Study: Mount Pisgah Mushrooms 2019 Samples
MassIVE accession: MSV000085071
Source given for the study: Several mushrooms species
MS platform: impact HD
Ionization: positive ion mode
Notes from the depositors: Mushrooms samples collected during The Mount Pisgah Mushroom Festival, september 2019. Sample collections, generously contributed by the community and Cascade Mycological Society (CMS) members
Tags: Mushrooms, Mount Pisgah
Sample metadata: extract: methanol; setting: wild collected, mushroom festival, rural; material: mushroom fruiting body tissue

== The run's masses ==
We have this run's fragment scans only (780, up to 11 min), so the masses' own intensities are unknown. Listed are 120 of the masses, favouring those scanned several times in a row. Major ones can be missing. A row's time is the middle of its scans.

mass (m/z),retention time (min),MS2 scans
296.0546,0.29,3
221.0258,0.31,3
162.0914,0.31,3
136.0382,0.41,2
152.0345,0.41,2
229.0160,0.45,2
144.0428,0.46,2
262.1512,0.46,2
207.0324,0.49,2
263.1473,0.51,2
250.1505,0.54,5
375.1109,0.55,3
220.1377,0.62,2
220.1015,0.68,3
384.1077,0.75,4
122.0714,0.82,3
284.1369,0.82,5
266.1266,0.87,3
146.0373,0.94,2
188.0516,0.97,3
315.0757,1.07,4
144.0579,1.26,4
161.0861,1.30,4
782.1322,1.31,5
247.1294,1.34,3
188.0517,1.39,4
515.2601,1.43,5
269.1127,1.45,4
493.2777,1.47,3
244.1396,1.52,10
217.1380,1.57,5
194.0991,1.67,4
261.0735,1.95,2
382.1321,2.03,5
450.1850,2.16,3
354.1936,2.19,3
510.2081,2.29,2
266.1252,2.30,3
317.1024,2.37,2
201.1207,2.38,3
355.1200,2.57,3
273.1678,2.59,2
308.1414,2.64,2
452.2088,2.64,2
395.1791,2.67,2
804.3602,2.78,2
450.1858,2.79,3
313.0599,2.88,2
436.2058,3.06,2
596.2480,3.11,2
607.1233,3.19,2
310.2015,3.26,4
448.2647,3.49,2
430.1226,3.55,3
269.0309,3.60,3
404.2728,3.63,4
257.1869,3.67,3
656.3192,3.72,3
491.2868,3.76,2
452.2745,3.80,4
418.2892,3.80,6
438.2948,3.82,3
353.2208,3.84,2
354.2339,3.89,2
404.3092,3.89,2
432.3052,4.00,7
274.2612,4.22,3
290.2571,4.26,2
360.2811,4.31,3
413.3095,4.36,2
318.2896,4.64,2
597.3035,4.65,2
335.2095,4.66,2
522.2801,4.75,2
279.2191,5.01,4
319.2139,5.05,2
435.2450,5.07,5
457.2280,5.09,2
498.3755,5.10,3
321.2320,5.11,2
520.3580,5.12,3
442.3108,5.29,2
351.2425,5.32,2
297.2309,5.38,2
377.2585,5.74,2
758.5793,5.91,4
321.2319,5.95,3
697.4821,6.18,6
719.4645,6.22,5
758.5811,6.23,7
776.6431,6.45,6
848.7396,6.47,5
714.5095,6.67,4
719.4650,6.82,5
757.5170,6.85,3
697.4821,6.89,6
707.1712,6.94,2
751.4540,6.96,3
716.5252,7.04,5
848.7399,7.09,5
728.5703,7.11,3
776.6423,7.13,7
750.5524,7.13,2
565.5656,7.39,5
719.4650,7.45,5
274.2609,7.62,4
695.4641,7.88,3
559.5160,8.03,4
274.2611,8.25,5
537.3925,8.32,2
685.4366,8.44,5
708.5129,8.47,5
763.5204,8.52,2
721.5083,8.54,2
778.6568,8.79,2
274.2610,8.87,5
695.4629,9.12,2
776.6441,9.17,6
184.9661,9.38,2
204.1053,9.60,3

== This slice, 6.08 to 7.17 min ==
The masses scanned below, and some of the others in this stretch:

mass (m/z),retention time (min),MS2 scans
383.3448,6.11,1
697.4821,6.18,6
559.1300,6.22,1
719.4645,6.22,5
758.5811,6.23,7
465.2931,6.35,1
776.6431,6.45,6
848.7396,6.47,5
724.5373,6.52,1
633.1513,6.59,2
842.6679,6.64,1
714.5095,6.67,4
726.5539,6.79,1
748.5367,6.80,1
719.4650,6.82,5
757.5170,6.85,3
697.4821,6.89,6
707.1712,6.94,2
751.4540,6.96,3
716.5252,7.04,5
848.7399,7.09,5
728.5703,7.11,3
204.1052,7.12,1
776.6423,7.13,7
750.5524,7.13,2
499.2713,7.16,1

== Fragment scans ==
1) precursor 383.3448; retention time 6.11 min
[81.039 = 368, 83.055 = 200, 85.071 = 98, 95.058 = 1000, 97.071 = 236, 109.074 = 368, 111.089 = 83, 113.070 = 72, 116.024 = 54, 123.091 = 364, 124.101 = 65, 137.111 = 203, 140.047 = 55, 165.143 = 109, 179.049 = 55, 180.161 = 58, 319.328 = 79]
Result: Low-mass fragments fit 123.091 C7H11N2+, 113.070 C5H9N2O+. Formula: undetermined. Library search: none.

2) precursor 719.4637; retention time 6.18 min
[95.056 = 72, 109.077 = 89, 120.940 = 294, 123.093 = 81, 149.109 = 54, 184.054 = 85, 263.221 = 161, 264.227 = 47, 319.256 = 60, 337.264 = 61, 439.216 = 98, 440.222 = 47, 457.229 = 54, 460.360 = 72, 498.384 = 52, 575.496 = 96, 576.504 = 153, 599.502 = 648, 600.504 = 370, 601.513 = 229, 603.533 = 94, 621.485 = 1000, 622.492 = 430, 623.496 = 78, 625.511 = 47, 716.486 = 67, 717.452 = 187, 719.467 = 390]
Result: Tentative composition C39H69NaO8P+.
Assigned peaks:
- 719.467 C39H69NaO8P+ (precursor)
- 622.492 C39H67NaO4+•
- 621.485 C39H66NaO4+
- 599.502 C37H68NaO4+
- 263.221 C14H31O4+

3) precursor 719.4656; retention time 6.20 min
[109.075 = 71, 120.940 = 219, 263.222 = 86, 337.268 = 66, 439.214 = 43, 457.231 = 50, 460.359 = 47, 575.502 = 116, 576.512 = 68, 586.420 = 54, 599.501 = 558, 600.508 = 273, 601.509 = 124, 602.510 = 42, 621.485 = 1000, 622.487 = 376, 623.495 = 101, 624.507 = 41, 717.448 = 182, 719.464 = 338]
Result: Tentative composition C39H69NaO8P+.
Assigned peaks:
- 719.464 C39H69NaO8P+ (precursor)
- 621.485 C39H66NaO4+
- 599.501 C37H68NaO4+
- 457.231 C21H39NaO7P+
- 263.222 C14H31O4+

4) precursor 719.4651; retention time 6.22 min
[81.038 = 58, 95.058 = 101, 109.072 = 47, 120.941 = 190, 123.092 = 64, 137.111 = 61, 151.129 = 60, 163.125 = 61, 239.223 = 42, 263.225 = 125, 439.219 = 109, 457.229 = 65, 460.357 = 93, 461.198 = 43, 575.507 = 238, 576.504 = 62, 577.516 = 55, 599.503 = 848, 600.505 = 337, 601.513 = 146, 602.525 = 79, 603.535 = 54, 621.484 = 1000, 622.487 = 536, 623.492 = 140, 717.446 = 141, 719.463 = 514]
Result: Tentative composition C39H69NaO8P+.

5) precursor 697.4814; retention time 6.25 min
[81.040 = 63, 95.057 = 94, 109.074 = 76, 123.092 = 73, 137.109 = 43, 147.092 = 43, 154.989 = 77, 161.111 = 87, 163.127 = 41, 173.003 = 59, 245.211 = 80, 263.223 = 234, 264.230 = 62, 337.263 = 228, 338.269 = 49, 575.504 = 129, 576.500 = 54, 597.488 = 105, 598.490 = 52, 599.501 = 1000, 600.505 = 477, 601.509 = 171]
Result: Ion C39H70O8P+, likely [M+H]+ of C39H69O8P; structure open. Class: Glycerophospholipids.
Assigned peaks:
- 599.501 C39H67O4+
- 597.488 C39H65O4+
- 575.504 C37H67O4+
- 263.223 C14H31O4+
- 245.211 C14H29O3+
- 154.989 C6H4O3P+

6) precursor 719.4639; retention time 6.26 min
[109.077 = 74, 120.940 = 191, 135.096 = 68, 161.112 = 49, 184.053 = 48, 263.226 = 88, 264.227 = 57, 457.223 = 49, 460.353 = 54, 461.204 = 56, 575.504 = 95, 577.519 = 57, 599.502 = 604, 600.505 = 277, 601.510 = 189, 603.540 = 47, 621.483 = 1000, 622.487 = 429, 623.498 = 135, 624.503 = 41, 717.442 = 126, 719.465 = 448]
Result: Comes out with scan 5, and together they fit one molecule, C39H69O8P, as [M+H]+ there and [M+Na]+ here. So this ion is probably C39H69NaO8P+.
Assigned peaks:
- 719.465 C39H69NaO8P+ (precursor)
- 623.498 C39H68NaO4+
- 621.483 C39H66NaO4+
- 599.502 C37H68NaO4+
- 577.519 C37H69O4+
- 461.204 C23H35NaO6P+

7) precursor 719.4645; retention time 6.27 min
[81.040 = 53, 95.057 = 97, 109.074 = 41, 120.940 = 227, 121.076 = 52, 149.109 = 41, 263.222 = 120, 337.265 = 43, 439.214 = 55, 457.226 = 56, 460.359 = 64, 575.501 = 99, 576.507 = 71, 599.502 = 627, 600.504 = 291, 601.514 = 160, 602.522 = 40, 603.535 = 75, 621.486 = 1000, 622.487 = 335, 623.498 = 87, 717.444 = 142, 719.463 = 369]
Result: Appears at about the same time as scan 5, and together they fit one molecule, C39H69O8P, as [M+H]+ there and [M+Na]+ here. The ion is then C39H69NaO8P+.
Assigned peaks:
- 719.463 C39H69NaO8P+ (precursor)
- 623.498 C39H68NaO4+
- 621.486 C39H66NaO4+
- 599.502 C37H68NaO4+
- 263.222 C14H31O4+

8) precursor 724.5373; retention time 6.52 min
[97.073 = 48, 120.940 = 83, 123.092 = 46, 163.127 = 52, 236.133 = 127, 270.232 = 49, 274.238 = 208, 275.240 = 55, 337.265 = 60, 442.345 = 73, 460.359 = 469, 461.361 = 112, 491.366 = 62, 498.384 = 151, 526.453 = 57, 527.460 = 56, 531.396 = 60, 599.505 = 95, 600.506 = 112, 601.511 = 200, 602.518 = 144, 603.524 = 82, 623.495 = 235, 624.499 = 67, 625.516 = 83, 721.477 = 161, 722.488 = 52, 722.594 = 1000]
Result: Tentative composition C41H74NO9+. This scan alone may not settle the call.

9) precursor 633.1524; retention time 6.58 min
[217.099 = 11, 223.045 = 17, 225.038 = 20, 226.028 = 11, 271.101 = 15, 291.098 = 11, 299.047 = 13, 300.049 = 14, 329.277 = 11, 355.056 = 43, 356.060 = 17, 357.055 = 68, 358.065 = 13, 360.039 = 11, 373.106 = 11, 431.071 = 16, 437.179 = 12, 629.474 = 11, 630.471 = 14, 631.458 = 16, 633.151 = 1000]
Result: Formula candidates: C35H25N2O10+ 0.09. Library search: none.

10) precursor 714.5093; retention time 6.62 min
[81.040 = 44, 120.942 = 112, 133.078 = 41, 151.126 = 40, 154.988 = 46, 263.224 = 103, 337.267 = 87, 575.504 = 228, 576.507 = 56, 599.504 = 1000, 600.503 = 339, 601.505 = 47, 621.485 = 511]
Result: Likely the lipid PE 34:3 (C39H72NO8P, [M+H]+). This scan alone may not settle the call.
Assigned peaks:
- 621.485 C34H70O7P+
- 575.504 C37H67O4+
- 263.224 C17H29NO+•

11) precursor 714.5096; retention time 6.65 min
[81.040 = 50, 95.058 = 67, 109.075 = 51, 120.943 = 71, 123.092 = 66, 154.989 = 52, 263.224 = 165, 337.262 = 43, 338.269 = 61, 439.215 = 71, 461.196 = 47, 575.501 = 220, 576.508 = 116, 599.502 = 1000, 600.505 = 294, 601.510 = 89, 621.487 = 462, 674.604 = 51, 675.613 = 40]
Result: Likely the lipid PE 34:3 (C39H72NO8P, [M+H]+). This scan alone may not settle the call.
Assigned peaks:
- 621.487 C34H70O7P+
- 575.501 C37H67O4+
- 338.269 C20H36NO3+
- 263.224 C17H29NO+•
- 154.989 C6H4O3P+

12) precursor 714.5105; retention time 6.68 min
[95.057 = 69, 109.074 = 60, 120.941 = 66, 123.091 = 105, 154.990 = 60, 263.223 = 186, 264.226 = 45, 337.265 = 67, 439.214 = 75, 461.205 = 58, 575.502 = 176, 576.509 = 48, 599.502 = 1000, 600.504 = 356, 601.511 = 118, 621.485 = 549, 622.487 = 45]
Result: Tentative composition C39H73NO8P+.
Assigned peaks:
- 621.485 C34H70O7P+
- 575.502 C37H67O4+
- 263.223 C14H31O4+
- 154.990 C6H4O3P+

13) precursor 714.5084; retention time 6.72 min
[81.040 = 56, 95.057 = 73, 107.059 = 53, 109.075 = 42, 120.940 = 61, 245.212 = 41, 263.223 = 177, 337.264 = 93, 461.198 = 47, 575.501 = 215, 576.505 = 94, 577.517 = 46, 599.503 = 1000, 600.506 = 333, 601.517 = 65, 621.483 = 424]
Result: Likely the lipid PE 34:3 (C39H72NO8P, [M+H]+). This scan alone may not settle the call.
Assigned peaks:
- 621.483 C34H70O7P+
- 577.517 C37H69O4+
- 575.501 C37H67O4+
- 263.223 C17H29NO+•
- 245.212 C14H29O3+

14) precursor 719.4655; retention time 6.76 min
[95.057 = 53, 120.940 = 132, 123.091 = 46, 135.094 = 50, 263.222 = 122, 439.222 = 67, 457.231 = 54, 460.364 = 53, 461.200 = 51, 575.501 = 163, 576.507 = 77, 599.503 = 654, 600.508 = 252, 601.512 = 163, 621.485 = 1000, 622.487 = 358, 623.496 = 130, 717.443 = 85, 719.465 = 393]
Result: Tentative composition C39H69NaO8P+.
Assigned peaks:
- 719.465 C39H69NaO8P+ (precursor)
- 621.485 C39H66NaO4+
- 599.503 C37H68NaO4+
- 457.231 C21H39NaO7P+
- 263.222 C14H31O4+

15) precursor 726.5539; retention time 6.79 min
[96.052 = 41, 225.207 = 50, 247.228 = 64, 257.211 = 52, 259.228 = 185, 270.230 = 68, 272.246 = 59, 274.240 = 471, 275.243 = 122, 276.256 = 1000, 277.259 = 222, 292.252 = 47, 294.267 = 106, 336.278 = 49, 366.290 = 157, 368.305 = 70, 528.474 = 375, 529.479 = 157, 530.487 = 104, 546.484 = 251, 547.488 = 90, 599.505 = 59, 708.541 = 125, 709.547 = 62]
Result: Tentative composition C41H76NO9+. This scan alone may not settle the call.

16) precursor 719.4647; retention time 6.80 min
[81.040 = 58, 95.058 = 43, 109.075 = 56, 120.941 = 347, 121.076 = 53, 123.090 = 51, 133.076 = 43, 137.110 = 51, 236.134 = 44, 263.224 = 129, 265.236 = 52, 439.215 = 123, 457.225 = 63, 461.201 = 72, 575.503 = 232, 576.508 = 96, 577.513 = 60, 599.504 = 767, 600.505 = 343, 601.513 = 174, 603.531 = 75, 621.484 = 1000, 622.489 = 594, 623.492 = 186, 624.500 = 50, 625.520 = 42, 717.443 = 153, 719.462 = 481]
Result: Tentative composition C39H69NaO8P+.

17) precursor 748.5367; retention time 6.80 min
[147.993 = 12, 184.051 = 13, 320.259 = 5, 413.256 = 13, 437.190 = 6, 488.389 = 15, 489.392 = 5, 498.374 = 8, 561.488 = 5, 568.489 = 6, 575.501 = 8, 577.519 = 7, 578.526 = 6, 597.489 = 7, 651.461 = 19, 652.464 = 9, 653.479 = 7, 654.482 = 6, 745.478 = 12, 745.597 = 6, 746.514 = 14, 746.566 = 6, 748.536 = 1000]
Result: Tentative composition C41H75NNaO9+. This ion alone may not settle the call.

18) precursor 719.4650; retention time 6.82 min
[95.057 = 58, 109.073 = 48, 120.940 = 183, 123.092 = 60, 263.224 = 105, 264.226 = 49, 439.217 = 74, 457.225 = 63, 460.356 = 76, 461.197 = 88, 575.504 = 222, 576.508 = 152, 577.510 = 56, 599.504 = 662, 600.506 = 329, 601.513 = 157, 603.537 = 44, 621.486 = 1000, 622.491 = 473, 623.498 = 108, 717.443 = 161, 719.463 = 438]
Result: Tentative composition C39H69NaO8P+.
Assigned peaks:
- 719.463 C39H69NaO8P+ (precursor)
- 623.498 C39H68NaO4+
- 621.486 C39H66NaO4+
- 599.504 C37H68NaO4+
- 575.504 C37H67O4+

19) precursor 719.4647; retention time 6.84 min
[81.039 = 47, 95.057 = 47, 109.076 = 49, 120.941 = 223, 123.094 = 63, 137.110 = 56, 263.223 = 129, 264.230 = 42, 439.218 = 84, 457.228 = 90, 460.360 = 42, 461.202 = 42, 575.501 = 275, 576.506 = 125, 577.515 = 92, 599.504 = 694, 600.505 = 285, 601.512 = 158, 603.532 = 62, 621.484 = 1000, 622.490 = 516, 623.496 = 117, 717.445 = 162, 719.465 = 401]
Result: Tentative composition C39H69NaO8P+.
Assigned peaks:
- 719.465 C39H69NaO8P+ (precursor)
- 622.490 C39H67NaO4+•
- 621.484 C39H66NaO4+
- 599.504 C37H68NaO4+
- 263.223 C14H31O4+

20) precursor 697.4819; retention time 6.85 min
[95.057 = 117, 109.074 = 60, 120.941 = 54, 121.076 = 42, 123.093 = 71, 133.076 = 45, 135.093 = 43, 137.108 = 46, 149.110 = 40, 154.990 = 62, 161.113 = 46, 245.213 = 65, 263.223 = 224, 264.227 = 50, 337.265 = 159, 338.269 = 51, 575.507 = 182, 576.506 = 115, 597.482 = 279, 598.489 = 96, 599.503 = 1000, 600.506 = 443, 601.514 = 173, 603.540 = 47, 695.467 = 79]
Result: Ion C39H70O8P+, likely [M+H]+ of C39H69O8P; structure open.

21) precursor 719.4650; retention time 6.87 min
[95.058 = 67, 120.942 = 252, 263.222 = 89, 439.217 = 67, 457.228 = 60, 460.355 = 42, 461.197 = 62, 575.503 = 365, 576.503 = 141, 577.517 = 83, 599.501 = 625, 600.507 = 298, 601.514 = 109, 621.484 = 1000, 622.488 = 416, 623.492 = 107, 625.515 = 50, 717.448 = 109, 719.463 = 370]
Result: Appears at about the same time as scan 20, and the two masses fit one molecule, C39H69O8P, as [M+H]+ there and [M+Na]+ here. That would make the ion C39H69NaO8P+.
Assigned peaks:
- 719.463 C39H69NaO8P+ (precursor)
- 621.484 C39H66NaO4+
- 599.501 C37H68NaO4+
- 577.517 C37H69O4+
- 263.222 C14H31O4+

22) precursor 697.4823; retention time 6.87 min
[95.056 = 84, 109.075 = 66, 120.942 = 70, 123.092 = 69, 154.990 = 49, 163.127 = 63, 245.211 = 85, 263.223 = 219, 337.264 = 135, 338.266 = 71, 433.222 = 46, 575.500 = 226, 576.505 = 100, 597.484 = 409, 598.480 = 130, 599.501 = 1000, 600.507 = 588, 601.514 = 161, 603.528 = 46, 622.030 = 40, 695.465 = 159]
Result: Ion C39H70O8P+, likely [M+H]+ of C39H69O8P; structure open.

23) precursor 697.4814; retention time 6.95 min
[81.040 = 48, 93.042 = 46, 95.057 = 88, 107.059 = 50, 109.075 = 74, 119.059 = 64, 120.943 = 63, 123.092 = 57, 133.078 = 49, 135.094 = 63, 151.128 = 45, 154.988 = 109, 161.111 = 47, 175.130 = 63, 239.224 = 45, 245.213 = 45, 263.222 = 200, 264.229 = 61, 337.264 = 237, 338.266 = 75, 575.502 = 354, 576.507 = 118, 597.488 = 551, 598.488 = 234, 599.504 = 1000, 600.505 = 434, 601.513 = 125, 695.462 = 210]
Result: Ion C39H70O8P+, likely [M+H]+ of C39H69O8P; structure open. Class: Glycerophospholipids.
Assigned peaks:
- 599.504 C39H67O4+
- 597.488 C39H65O4+
- 575.502 C37H67O4+
- 263.222 C14H31O4+

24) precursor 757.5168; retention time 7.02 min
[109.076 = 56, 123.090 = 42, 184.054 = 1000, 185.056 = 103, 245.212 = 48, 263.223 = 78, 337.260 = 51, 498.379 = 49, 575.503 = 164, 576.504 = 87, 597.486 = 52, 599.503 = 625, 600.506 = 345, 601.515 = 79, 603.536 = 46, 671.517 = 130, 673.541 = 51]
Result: Mass differences fit C3H2O3 to 671.517. Low-mass fragments fit 109.076 C6H9N2+. Formula: undetermined. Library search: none.

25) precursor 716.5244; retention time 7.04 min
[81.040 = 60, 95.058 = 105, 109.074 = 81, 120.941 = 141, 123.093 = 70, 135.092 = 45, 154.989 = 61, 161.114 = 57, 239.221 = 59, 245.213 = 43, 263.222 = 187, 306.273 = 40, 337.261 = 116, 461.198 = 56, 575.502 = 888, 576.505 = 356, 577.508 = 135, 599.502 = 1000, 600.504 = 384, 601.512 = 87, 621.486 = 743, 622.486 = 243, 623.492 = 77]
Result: phosphatidylethanolamine; PE 34:2; C39H74NO8P; [M+H]+. Sum composition; the individual chains are not resolved.
Assigned peaks:
- 621.486 C34H70O7P+
- 575.502 C37H67O4+
- 337.261 C20H35NO3+•
- 263.222 C14H31O4+
- 154.989 C6H4O3P+

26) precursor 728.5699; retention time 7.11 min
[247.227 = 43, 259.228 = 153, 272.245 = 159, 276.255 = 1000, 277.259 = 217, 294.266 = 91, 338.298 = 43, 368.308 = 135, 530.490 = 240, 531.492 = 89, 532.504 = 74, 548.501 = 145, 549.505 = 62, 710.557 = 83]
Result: Tentative composition C41H78NO9+. This scan alone may not settle the call.

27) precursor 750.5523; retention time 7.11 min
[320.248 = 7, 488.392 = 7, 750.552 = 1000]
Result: Ion C41H77NNaO9+, likely [M+Na]+ of C41H77NO9; structure open. Class: Sphingolipids. This scan alone may not settle the call.
Assigned peaks:
- 750.552 C41H77NNaO9+ (precursor)
- 488.392 C27H54NO6+

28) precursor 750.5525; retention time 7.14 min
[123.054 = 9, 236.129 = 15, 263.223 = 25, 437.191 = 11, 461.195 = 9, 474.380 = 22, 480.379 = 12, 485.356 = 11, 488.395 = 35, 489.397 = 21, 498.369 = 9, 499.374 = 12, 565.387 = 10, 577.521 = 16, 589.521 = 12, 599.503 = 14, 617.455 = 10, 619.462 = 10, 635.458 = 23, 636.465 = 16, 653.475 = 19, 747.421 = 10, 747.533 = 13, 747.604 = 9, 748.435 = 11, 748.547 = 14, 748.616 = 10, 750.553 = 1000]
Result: Tentative composition C43H76NO9+. This scan alone may not settle the call.
Assigned peaks:
- 750.553 C43H76NO9+ (precursor)
- 653.475 C41H65O6+
- 636.465 C40H62NO5+
- 617.455 C41H61O4+
- 599.503 C39H67O4+
- 577.521 C37H69O4+
- 498.369 C32H50O4+•
- 488.395 C27H54NO6+
- 480.379 C29H52O5+•
- 474.380 C26H52NO6+
- 263.223 C17H29NO+•
- 236.129 C13H18NO3+

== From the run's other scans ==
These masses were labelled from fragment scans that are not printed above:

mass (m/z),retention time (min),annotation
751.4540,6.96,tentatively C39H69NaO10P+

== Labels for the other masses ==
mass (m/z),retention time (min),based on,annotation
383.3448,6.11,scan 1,not assigned
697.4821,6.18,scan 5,probably C39H69O8P [M+H]+
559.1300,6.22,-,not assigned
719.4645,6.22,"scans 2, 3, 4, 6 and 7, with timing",probably [M+Na]+ of the molecule that gives 697.4821 (C39H69O8P)
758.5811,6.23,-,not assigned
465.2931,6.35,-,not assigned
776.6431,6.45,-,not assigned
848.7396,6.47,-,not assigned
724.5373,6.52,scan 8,tentatively C41H74NO9+
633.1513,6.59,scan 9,not assigned
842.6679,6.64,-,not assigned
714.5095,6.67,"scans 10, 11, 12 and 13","likely PE 34:3, C39H72NO8P [M+H]+"
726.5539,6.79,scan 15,tentatively C41H76NO9+
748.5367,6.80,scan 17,tentatively C41H75NNaO9+
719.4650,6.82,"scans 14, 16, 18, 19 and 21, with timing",probably [M+Na]+ of the molecule that gives 697.4821 (C39H69O8P)
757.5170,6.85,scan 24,not assigned
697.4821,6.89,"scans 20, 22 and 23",probably C39H69O8P [M+H]+
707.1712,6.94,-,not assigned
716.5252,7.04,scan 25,"PE 34:2, C39H74NO8P [M+H]+"
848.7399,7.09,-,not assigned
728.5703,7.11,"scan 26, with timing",probably [M+H]+ of the molecule that gives 750.5524 (C41H77NO9)
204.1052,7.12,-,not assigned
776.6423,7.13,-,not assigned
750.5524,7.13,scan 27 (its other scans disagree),probably C41H77NO9 [M+Na]+
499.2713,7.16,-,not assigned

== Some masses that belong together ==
- At 6.18 min, 2 masses probably come from one molecule, C39H69O8P: 697.4821 [M+H]+ and 719.4645 [M+Na]+.
- At 6.89 min, 2 masses probably come from one molecule, C39H69O8P: 697.4821 [M+H]+ and 719.4650 [M+Na]+.
- At 7.13 min, 2 masses probably come from one molecule, C41H77NO9: 750.5524 [M+Na]+ and 728.5703 [M+H]+.